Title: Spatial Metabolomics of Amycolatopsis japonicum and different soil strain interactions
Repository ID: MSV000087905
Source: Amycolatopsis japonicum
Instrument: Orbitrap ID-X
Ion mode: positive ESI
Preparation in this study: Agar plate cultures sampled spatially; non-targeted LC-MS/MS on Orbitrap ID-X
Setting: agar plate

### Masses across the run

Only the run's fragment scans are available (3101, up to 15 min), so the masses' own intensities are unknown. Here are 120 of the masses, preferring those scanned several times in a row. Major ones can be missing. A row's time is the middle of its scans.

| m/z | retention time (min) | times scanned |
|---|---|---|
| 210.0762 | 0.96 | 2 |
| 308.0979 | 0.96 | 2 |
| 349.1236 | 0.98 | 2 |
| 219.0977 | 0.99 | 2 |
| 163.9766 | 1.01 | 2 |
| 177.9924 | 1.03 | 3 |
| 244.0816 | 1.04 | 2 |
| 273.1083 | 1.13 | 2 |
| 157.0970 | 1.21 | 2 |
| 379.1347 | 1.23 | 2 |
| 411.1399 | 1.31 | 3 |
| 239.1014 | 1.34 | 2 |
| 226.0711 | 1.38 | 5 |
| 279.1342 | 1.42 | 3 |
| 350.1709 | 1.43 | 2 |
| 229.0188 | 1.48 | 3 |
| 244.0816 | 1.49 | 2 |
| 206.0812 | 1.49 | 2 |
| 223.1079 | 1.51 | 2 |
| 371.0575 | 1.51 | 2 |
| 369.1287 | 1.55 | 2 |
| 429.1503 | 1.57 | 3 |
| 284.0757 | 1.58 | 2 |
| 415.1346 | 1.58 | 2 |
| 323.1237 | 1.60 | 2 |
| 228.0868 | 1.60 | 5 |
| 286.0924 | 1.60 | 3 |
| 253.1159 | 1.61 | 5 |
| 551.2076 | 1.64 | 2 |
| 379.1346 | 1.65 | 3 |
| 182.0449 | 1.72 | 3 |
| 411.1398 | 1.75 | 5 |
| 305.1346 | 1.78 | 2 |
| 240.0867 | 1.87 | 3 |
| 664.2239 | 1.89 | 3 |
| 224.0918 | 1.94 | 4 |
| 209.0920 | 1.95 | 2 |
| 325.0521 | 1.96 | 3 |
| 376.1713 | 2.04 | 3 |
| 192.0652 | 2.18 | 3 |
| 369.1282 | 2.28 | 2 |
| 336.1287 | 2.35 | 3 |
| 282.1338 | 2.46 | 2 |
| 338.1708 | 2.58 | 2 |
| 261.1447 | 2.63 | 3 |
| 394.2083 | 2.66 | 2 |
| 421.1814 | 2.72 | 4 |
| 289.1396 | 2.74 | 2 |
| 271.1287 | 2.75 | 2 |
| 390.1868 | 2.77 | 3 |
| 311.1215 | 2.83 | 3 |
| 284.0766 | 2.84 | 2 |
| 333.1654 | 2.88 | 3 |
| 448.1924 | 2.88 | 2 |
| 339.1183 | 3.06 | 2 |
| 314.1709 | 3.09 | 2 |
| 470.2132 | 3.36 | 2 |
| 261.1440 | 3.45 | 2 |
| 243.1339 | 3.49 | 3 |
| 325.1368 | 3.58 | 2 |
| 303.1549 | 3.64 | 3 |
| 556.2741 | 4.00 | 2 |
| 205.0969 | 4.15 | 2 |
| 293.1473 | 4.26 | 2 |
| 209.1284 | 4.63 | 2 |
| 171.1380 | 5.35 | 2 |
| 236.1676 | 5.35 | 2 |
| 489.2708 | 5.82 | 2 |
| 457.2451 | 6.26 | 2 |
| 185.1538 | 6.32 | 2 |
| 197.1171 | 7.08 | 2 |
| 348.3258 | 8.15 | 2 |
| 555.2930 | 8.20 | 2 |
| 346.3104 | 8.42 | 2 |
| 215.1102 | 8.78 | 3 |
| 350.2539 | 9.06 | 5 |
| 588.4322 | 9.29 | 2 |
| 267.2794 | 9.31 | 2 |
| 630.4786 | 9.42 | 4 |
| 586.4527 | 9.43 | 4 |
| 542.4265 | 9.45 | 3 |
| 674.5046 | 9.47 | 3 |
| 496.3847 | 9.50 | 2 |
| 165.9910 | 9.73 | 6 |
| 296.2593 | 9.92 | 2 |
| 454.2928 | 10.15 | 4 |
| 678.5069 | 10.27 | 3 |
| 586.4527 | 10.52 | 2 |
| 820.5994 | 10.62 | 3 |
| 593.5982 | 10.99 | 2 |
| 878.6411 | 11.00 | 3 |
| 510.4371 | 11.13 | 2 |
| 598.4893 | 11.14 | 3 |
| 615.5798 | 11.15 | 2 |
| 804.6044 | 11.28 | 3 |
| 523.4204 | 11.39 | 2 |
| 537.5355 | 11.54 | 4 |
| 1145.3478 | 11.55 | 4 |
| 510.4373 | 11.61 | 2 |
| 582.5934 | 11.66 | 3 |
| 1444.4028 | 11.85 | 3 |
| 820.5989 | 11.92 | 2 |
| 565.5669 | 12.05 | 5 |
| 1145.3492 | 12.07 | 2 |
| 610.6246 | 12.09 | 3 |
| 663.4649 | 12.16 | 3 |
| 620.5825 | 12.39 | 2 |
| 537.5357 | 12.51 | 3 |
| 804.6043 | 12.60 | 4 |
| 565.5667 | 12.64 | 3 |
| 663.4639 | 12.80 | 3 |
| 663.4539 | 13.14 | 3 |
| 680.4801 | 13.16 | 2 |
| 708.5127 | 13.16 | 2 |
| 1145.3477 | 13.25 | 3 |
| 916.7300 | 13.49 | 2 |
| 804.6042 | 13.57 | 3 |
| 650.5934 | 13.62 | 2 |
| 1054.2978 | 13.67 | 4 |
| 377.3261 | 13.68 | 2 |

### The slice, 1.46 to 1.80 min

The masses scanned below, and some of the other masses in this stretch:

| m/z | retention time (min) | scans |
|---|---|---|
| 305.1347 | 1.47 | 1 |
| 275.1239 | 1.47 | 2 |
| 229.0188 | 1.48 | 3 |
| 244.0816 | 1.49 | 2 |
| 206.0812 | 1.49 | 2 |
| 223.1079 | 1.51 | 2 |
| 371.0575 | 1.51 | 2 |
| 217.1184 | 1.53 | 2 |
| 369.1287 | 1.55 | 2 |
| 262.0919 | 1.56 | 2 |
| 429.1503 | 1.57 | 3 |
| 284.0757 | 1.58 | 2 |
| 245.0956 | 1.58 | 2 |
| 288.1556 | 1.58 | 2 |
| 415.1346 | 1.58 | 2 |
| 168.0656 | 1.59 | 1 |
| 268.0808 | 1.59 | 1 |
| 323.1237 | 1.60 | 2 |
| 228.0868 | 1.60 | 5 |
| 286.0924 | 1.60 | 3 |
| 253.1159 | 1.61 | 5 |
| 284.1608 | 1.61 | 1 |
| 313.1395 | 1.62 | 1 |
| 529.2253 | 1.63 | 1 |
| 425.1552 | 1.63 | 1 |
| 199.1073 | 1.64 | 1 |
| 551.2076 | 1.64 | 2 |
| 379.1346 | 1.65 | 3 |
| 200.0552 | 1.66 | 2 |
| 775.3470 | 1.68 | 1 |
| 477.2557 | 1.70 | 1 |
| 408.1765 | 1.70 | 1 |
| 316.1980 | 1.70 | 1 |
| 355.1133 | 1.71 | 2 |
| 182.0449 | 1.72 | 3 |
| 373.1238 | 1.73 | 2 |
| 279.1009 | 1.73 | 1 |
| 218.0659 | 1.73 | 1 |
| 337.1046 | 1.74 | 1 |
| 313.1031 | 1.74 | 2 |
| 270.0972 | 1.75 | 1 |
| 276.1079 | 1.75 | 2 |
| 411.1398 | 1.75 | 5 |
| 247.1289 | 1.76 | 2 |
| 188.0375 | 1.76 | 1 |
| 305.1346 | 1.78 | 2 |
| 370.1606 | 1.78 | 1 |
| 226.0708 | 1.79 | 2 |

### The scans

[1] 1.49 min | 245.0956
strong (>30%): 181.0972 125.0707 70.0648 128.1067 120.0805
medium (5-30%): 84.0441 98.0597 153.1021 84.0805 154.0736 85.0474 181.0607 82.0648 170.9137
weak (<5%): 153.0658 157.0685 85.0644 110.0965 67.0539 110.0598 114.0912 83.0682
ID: Tentatively Cyclo(L-Pro-OMet), C[S+]([O-])CCC1NC(=O)C2CCCN2C1=O or a related isomer (C10H16N2O3S, [M+H]+). (p = 0.52). Likely class: Carboxylic acids and derivatives.
Peak assignments: 70.0648 = C4H8N+; 82.0648 = C5H8N+; 84.0441 = C4H6NO+; 84.0805 = C5H10N+; 98.0597 = C5H8NO+; 120.0805 = C8H10N+; 125.0707 = C6H9N2O+; 128.1067 = C7H14NO+; 153.0658 = C7H9N2O2+ (loss of C3H8OS); 153.1021 = C8H13N2O+ (loss of C2H4O2S); 181.0607 = C8H9N2O3+; 181.0972 = C9H13N2O2+ (loss of CH4OS)

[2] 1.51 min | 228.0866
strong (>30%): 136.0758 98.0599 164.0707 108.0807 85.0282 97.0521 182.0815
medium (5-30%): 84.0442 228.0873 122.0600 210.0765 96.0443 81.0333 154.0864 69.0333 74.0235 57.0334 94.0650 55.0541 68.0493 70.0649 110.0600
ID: Composition C10H14NO5+; not identified further. (p = 1.00). Likely class: Carboxylic acids and derivatives.
Peak assignments: 55.0541 = C4H7+; 57.0334 = C3H5O+; 68.0493 = C4H6N+; 69.0333 = C4H5O+; 70.0649 = C4H8N+; 74.0235 = C2H4NO2+; 81.0333 = C5H5O+; 84.0442 = C4H6NO+; 85.0282 = C4H5O2+; 94.0650 = C6H8N+; 96.0443 = C5H6NO+; 98.0599 = C5H8NO+; 108.0807 = C7H10N+; 110.0600 = C6H8NO+; 122.0600 = C7H8NO+; 136.0758 = C8H10NO+ (loss of C2H4O4); 154.0864 = C8H12NO2+ (loss of C2H2O3); 164.0707 = C9H10NO2+ (loss of CH2O2 + H2O); 182.0815 = C9H12NO3+ (loss of CH2O2); 210.0765 = C10H12NO4+ (loss of H2O); 228.0873 = C10H14NO5+ precursor

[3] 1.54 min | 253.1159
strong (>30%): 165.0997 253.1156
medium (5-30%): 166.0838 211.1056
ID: Likely N,N'-Diacetyl-lysine, CC(=O)NCCCCC(NC(C)=O)C(=O)O (C10H18N2O4, [M+Na]+). (p = 0.80).
Peak assignments: 165.0997 = C7H14N2NaO+ (loss of C3H4O3); 166.0838 = C7H13NNaO2+ (loss of C3H5NO2); 211.1056 = C8H16N2NaO3+ (loss of C2H2O); 253.1156 = C10H18N2NaO4+ precursor
Candidates for C10H18N2O4 [M+Na]+, with the chance of each: 80% N,N'-Diacetyl-lysine, CC(=O)NCCCCC(NC(C)=O)C(=O)O; 20% none of these

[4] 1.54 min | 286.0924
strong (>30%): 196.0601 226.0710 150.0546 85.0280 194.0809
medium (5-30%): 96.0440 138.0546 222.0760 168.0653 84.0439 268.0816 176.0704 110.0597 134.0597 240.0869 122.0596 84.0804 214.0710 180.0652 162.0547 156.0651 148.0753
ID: Composition C12H16NO7+; not identified further. (p = 0.99).
Peak assignments: 84.0439 = C4H6NO+; 84.0804 = C5H10N+; 85.0280 = C4H5O2+; 96.0440 = C5H6NO+; 110.0597 = C6H8NO+; 122.0596 = C7H8NO+; 134.0597 = C8H8NO+; 138.0546 = C7H8NO2+; 148.0753 = C9H10NO+; 150.0546 = C8H8NO2+; 156.0651 = C7H10NO3+; 162.0547 = C9H8NO2+; 168.0653 = C8H10NO3+; 176.0704 = C10H10NO2+; 180.0652 = C9H10NO3+; 194.0809 = C10H12NO3+ (loss of C2H4O4); 196.0601 = C9H10NO4+ (loss of C3H6O3); 214.0710 = C9H12NO5+ (loss of C3H4O2); 222.0760 = C11H12NO4+ (loss of CH2O2 + H2O); 226.0710 = C10H12NO5+ (loss of C2H4O2); 240.0869 = C11H14NO5+ (loss of CH2O2); 268.0816 = C12H14NO6+ (loss of H2O)

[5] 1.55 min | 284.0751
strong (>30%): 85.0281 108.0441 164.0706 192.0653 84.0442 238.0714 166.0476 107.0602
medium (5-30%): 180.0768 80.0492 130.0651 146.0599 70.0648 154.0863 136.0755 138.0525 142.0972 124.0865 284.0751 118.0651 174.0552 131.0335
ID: Tentatively 2-(3-carboxypropanoylamino)hexanedioic acid, O=C(O)CCCC(NC(=O)CCC(=O)O)C(=O)O (C10H15NO7, [M+Na]+). This ion alone may not settle the call. (p = 0.51).
Peak assignments: 70.0648 = C4H8N+; 80.0492 = C5H6N+; 84.0442 = C4H6NO+; 85.0281 = C4H5O2+; 108.0441 = C6H6NO+; 118.0651 = C8H8N+; 130.0651 = C9H8N+; 131.0335 = C5H7O4+; 136.0755 = C8H10NO+; 138.0525 = C5H9NNaO2+; 146.0599 = C9H8NO+; 154.0863 = C8H12NO2+; 164.0706 = C9H10NO2+; 166.0476 = C6H9NNaO3+; 192.0653 = C10H10NO3+; 284.0751 = C10H15NNaO7+ precursor

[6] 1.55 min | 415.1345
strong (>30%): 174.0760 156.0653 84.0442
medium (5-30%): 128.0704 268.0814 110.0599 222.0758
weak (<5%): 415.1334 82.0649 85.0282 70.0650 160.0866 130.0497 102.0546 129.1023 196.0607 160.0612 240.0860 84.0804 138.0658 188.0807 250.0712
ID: Tentative composition C17H23N2O10+. (p = 0.51).
Peak assignments: 70.0650 = C4H8N+; 82.0649 = C5H8N+; 84.0442 = C4H6NO+; 85.0282 = C4H5O2+; 110.0599 = C6H8NO+; 128.0704 = C6H10NO2+; 156.0653 = C7H10NO3+; 174.0760 = C7H12NO4+; 222.0758 = C11H12NO4+; 268.0814 = C12H14NO6+; 415.1334 = C17H23N2O10+ precursor

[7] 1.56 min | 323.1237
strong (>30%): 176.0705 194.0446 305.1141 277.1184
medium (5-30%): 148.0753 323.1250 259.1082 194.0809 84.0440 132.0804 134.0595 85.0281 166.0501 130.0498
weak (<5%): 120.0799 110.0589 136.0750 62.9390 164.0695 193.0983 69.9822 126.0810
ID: Composition C15H19N2O6+; not identified further. (p = 0.98). Likely class: Carboxylic acids and derivatives.
Peak assignments: 84.0440 = C4H6NO+; 85.0281 = C4H5O2+; 120.0799 = C8H10N+; 130.0498 = C5H8NO3+; 132.0804 = C9H10N+; 134.0595 = C8H8NO+; 148.0753 = C9H10NO+; 166.0501 = C8H8NO3+; 176.0705 = C10H10NO2+; 194.0446 = C9H8NO4+; 194.0809 = C10H12NO3+; 259.1082 = C14H15N2O3+ (loss of CH2O2 + H2O); 277.1184 = C14H17N2O4+ (loss of CH2O2); 323.1250 = C15H19N2O6+ precursor

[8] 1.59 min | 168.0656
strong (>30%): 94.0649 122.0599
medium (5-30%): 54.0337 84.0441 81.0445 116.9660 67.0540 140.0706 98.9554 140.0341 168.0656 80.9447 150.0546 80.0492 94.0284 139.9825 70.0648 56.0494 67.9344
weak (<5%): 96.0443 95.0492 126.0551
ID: Composition C8H10NO3+; not identified further. (p = 1.00).
Peak assignments: 54.0337 = C3H4N+; 56.0494 = C3H6N+; 67.0540 = C5H7+; 70.0648 = C4H8N+ (loss of C4H2O3); 80.0492 = C5H6N+ (loss of C3H4O3); 84.0441 = C4H6NO+ (loss of C4H4O2); 94.0284 = C5H4NO+ (loss of C3H6O2); 94.0649 = C6H8N+ (loss of C2H2O3); 95.0492 = C6H7O+ (loss of C2H3NO2); 96.0443 = C5H6NO+ (loss of C3H4O2); 122.0599 = C7H8NO+ (loss of CH2O2); 126.0551 = C6H8NO2+ (loss of C2H2O); 140.0341 = C6H6NO3+ (loss of C2H4); 140.0706 = C7H10NO2+ (loss of CO); 150.0546 = C8H8NO2+ (loss of H2O); 168.0656 = C8H10NO3+ precursor

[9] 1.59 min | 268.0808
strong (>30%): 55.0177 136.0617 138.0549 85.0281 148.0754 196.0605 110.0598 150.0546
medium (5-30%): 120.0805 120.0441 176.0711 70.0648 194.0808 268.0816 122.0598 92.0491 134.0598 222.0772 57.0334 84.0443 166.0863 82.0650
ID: Tentative composition C12H14NO6+. (p = 0.65).
Peak assignments: 55.0177 = C3H3O+; 57.0334 = C3H5O+; 70.0648 = C4H8N+; 82.0650 = C5H8N+; 84.0443 = C4H6NO+; 85.0281 = C4H5O2+; 92.0491 = C6H6N+; 110.0598 = C6H8NO+; 120.0441 = C7H6NO+; 120.0805 = C8H10N+; 122.0598 = C7H8NO+; 134.0598 = C8H8NO+; 138.0549 = C7H8NO2+; 148.0754 = C9H10NO+; 150.0546 = C8H8NO2+; 166.0863 = C9H12NO2+; 176.0711 = C10H10NO2+ (loss of C2H4O4); 194.0808 = C10H12NO3+ (loss of C2H2O3); 196.0605 = C9H10NO4+ (loss of C3H4O2); 268.0816 = C12H14NO6+ precursor

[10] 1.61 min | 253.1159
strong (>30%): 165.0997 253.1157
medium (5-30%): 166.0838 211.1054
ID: Likely N,N'-Diacetyl-lysine, CC(=O)NCCCCC(NC(C)=O)C(=O)O (C10H18N2O4, [M+Na]+). (p = 0.80).
Peak assignments: 165.0997 = C7H14N2NaO+ (loss of C3H4O3); 166.0838 = C7H13NNaO2+ (loss of C3H5NO2); 211.1054 = C8H16N2NaO3+ (loss of C2H2O); 253.1157 = C10H18N2NaO4+ precursor
Candidates for C10H18N2O4 [M+Na]+, with the chance of each: 80% N,N'-Diacetyl-lysine, CC(=O)NCCCCC(NC(C)=O)C(=O)O; 20% none of these

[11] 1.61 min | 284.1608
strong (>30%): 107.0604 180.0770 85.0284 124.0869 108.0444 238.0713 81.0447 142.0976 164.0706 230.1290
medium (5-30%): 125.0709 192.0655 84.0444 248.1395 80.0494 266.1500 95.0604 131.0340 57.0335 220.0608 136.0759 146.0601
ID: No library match. Tentative formulas, best first: C13H22N3O4+, score 0.90. The first would be C13H21N3O4 as [M+H]+. Assuming C13H22N3O4+: assigned product ions: 266.1500 C13H20N3O3+, 248.1395 C13H18N3O2+, 230.1290 C13H16N3O+, 192.0655 C10H10NO3+, 180.0770 C8H10N3O2+, 164.0706 C9H10NO2+, 146.0601 C9H8NO+, 142.0976 C6H12N3O+, 136.0759 C8H10NO+, 131.0340 C5H7O4+, 125.0709 C6H9N2O+, 124.0869 C6H10N3+, 108.0444 C6H6NO+, 107.0604 C6H7N2+, 95.0604 C5H7N2+, 85.0284 C4H5O2+, 84.0444 C4H6NO+, 81.0447 C4H5N2+, 80.0494 C5H6N+, 57.0335 C3H5O+. Mass differences fit H2O to 266.1500, 2 H2O to 248.1395, 3 H2O to 230.1290.

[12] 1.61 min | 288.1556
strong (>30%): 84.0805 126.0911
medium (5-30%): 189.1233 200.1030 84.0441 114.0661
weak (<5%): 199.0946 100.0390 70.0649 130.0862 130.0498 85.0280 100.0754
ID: Ion C12H22N3O5+, likely [M+H]+ of C12H21N3O5; structure open. (p = 0.98). Likely class: Carboxylic acids and derivatives.
Peak assignments: 84.0441 = C4H6NO+; 84.0805 = C5H10N+; 114.0661 = C4H8N3O+; 126.0911 = C7H12NO+; 189.1233 = C8H17N2O3+ (loss of C4H5NO2); 200.1030 = C8H14N3O3+ (loss of C4H8O2)
Candidates for C12H21N3O5 [M+H]+, with the chance of each: 18% CC(=O)NCCCCC(NC(=O)CNC(C)=O)C(=O)O (in silico); 82% none of these

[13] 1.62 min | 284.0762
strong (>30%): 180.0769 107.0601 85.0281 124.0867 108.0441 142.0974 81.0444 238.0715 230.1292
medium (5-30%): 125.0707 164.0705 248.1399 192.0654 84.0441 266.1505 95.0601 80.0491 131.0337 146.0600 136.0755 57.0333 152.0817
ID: Composition C12H14NO7+; not identified further. This scan alone may not settle the call.

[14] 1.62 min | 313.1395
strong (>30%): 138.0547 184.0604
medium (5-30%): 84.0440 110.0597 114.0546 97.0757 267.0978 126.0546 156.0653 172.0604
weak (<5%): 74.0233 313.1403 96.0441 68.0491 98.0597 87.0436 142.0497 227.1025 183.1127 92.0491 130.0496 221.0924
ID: Composition C14H21N2O6+; not identified further. (p = 0.98).
Peak assignments: 74.0233 = C2H4NO2+; 84.0440 = C4H6NO+; 96.0441 = C5H6NO+; 97.0757 = C5H9N2+; 110.0597 = C6H8NO+; 114.0546 = C5H8NO2+; 126.0546 = C6H8NO2+; 138.0547 = C7H8NO2+; 156.0653 = C7H10NO3+; 172.0604 = C7H10NO4+; 184.0604 = C8H10NO4+; 267.0978 = C12H15N2O5+ (loss of C2H6O); 313.1403 = C14H21N2O6+ precursor

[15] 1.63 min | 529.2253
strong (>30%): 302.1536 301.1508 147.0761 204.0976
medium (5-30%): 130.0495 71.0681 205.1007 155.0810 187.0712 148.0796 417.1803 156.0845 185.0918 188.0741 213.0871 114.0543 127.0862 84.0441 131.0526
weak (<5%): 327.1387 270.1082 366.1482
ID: Ion C21H33N6O10+, likely [M+H]+ of C21H32N6O10; structure open. (p = 0.91). Likely class: Polypeptides.
Peak assignments: 84.0441 = C4H6NO+; 114.0543 = C5H8NO2+; 127.0862 = C6H11N2O+; 130.0495 = C5H8NO3+; 147.0761 = C5H11N2O3+; 155.0810 = C7H11N2O2+; 185.0918 = C8H13N2O3+; 187.0712 = C7H11N2O4+; 204.0976 = C7H14N3O4+; 270.1082 = C11H16N3O5+; 301.1508 = C12H21N4O5+; 327.1387 = C11H23N2O9+
Candidates for C21H32N6O10 [M+H]+, with the chance of each: 22% CC(=O)NC(C)C(=O)NC(CC(=O)O)C(=O)N1CCCC1C(=O)NCC(=O)NC(CCC(N)=O)C(=O)O (in silico); 78% none of these

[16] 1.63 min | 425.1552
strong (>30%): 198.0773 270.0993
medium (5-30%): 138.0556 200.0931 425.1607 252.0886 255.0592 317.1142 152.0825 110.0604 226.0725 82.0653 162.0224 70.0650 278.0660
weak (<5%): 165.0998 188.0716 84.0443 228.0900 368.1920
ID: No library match. No formula scored well. Small ions: 110.0604 C6H8NO+, 82.0653 C5H8N+, 70.0650 C4H8N+.

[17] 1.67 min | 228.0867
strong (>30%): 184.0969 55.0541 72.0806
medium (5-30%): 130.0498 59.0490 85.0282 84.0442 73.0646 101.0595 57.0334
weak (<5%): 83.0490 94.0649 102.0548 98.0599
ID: Composition C10H14NO5+; not identified further. (p = 0.94).
Peak assignments: 55.0541 = C4H7+; 57.0334 = C3H5O+; 59.0490 = C3H7O+; 72.0806 = C4H10N+; 73.0646 = C4H9O+; 83.0490 = C5H7O+; 84.0442 = C4H6NO+; 85.0282 = C4H5O2+; 101.0595 = C5H9O2+; 130.0498 = C5H8NO3+ (loss of C5H6O2); 184.0969 = C9H14NO3+ (loss of CO2)

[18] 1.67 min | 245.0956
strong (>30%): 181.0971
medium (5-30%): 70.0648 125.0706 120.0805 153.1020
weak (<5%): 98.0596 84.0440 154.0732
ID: Tentatively Cyclo(L-Pro-OMet), C[S+]([O-])CCC1NC(=O)C2CCCN2C1=O or a related isomer (C10H16N2O3S, [M+H]+). (p = 0.56). Likely class: Carboxylic acids and derivatives.
Peak assignments: 70.0648 = C4H8N+; 84.0440 = C4H6NO+; 98.0596 = C5H8NO+; 120.0805 = C8H10N+; 125.0706 = C6H9N2O+; 153.1020 = C8H13N2O+ (loss of C2H4O2S); 181.0971 = C9H13N2O2+ (loss of CH4OS)

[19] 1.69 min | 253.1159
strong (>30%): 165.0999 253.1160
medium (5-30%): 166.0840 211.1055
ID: Likely N,N'-Diacetyl-lysine, CC(=O)NCCCCC(NC(C)=O)C(=O)O (C10H18N2O4, [M+Na]+). (p = 0.80).
Peak assignments: 165.0999 = C7H14N2NaO+ (loss of C3H4O3); 166.0840 = C7H13NNaO2+ (loss of C3H5NO2); 211.1055 = C8H16N2NaO3+ (loss of C2H2O); 253.1160 = C10H18N2NaO4+ precursor
Candidates for C10H18N2O4 [M+Na]+, with the chance of each: 80% N,N'-Diacetyl-lysine, CC(=O)NCCCCC(NC(C)=O)C(=O)O; 20% none of these

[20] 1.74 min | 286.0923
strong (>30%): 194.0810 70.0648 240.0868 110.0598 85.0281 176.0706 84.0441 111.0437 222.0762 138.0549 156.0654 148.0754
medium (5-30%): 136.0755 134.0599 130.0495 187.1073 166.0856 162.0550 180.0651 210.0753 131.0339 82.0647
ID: Composition C12H16NO7+; not identified further. (p = 1.00). Likely class: Carboxylic acids and derivatives.
Peak assignments: 70.0648 = C4H8N+; 82.0647 = C5H8N+; 84.0441 = C4H6NO+; 85.0281 = C4H5O2+; 110.0598 = C6H8NO+; 111.0437 = C6H7O2+; 130.0495 = C5H8NO3+; 131.0339 = C5H7O4+; 134.0599 = C8H8NO+; 136.0755 = C8H10NO+; 138.0549 = C7H8NO2+; 148.0754 = C9H10NO+; 156.0654 = C7H10NO3+; 162.0550 = C9H8NO2+; 166.0856 = C9H12NO2+; 176.0706 = C10H10NO2+; 180.0651 = C9H10NO3+; 194.0810 = C10H12NO3+ (loss of C2H4O4); 210.0753 = C10H12NO4+ (loss of C2H4O3); 222.0762 = C11H12NO4+ (loss of CH2O2 + H2O); 240.0868 = C11H14NO5+ (loss of CH2O2)

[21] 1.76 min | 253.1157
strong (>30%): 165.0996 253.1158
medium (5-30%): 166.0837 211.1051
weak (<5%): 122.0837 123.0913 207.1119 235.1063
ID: Likely N,N'-Diacetyl-lysine, CC(=O)NCCCCC(NC(C)=O)C(=O)O (C10H18N2O4, [M+Na]+). (p = 0.80). Likely class: Carboxylic acids and derivatives.
Peak assignments: 165.0996 = C7H14N2NaO+ (loss of C3H4O3); 166.0837 = C7H13NNaO2+ (loss of C3H5NO2); 211.1051 = C8H16N2NaO3+ (loss of C2H2O); 253.1158 = C10H18N2NaO4+ precursor
Candidates for C10H18N2O4 [M+Na]+, with the chance of each: 80% N,N'-Diacetyl-lysine, CC(=O)NCCCCC(NC(C)=O)C(=O)O; 20% none of these

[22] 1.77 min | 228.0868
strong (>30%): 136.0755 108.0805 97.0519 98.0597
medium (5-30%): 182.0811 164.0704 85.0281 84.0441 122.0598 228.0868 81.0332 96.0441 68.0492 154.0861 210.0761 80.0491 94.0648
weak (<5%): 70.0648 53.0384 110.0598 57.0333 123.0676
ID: Composition C10H14NO5+; not identified further. (p = 1.00). Likely class: Carboxylic acids and derivatives.
Peak assignments: 53.0384 = C4H5+; 57.0333 = C3H5O+; 68.0492 = C4H6N+; 70.0648 = C4H8N+; 80.0491 = C5H6N+; 81.0332 = C5H5O+; 84.0441 = C4H6NO+; 85.0281 = C4H5O2+; 94.0648 = C6H8N+; 96.0441 = C5H6NO+; 98.0597 = C5H8NO+; 108.0805 = C7H10N+; 110.0598 = C6H8NO+; 122.0598 = C7H8NO+; 136.0755 = C8H10NO+ (loss of C2H4O4); 154.0861 = C8H12NO2+ (loss of C2H2O3); 164.0704 = C9H10NO2+ (loss of CH2O2 + H2O); 182.0811 = C9H12NO3+ (loss of CH2O2); 210.0761 = C10H12NO4+ (loss of H2O); 228.0868 = C10H14NO5+ precursor

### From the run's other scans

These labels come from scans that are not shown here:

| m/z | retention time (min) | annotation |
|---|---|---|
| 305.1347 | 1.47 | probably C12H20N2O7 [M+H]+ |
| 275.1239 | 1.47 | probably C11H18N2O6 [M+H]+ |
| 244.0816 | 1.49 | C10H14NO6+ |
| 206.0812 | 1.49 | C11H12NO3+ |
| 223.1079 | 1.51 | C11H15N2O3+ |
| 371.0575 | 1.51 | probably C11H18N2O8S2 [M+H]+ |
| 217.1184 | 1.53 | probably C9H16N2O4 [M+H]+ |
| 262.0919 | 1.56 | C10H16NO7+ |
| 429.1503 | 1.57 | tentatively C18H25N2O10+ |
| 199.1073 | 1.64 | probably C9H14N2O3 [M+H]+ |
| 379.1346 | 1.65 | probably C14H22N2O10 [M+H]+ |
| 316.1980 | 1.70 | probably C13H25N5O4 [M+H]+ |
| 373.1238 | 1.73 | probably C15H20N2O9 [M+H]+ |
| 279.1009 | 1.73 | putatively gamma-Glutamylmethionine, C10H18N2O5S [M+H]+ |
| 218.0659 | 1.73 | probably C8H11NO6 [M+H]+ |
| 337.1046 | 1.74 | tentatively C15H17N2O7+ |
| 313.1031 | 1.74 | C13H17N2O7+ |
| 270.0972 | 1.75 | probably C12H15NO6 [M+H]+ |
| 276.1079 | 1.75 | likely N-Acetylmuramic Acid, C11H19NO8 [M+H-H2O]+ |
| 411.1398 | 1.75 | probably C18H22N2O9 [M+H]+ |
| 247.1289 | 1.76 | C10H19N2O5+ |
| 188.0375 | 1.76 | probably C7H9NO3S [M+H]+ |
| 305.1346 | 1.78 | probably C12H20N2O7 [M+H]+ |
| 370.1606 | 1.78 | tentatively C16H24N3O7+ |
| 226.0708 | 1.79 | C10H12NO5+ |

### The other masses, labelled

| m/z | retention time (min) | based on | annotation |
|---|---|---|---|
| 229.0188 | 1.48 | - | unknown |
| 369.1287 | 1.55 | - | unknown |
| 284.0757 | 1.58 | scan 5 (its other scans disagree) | tentatively 2-(3-carboxypropanoylamino)hexanedioic acid, C10H15NO7 [M+Na]+ |
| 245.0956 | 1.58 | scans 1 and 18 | tentatively Cyclo(L-Pro-OMet) or an isomer, C10H16N2O3S [M+H]+ |
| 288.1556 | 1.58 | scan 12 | probably C12H21N3O5 [M+H]+ |
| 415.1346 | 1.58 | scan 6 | tentatively C17H23N2O10+ |
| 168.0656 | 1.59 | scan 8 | C8H10NO3+ |
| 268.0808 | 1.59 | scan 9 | tentatively C12H14NO6+ |
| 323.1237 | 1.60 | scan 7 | C15H19N2O6+ |
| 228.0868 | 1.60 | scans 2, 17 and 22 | C10H14NO5+ |
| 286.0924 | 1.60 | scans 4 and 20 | C12H16NO7+ |
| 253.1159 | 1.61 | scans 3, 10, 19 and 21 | likely N,N'-Diacetyl-lysine, C10H18N2O4 [M+Na]+ |
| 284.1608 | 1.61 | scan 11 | unknown |
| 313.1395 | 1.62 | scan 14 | C14H21N2O6+ |
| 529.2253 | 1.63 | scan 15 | probably C21H32N6O10 [M+H]+ |
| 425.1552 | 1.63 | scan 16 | unknown |
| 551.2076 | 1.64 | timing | probably [M+Na]+ of the molecule that gives 529.2253 (C21H32N6O10) |
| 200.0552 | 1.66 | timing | probably [M+H-H2O]+ of the molecule that gives 218.0659 (C8H11NO6) |
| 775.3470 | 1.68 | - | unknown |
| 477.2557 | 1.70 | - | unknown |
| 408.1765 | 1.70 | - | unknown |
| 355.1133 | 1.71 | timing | probably [M+H-H2O]+ of the molecule that gives 373.1238 (C15H20N2O9) |
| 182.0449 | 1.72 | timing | probably [M+H-2H2O]+ of the molecule that gives 218.0659 (C8H11NO6) |

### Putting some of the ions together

- At 1.63 min, 2 masses probably come from one molecule, C21H32N6O10: 529.2253 [M+H]+ and 551.2076 [M+Na]+.
- At 1.73 min, 2 masses probably come from one molecule, C15H20N2O9: 373.1238 [M+H]+ and 355.1133 [M+H-H2O]+.
- At 1.73 min, 3 masses probably come from one molecule, C8H11NO6: 218.0659 [M+H]+, 200.0552 [M+H-H2O]+ and 182.0449 [M+H-2H2O]+.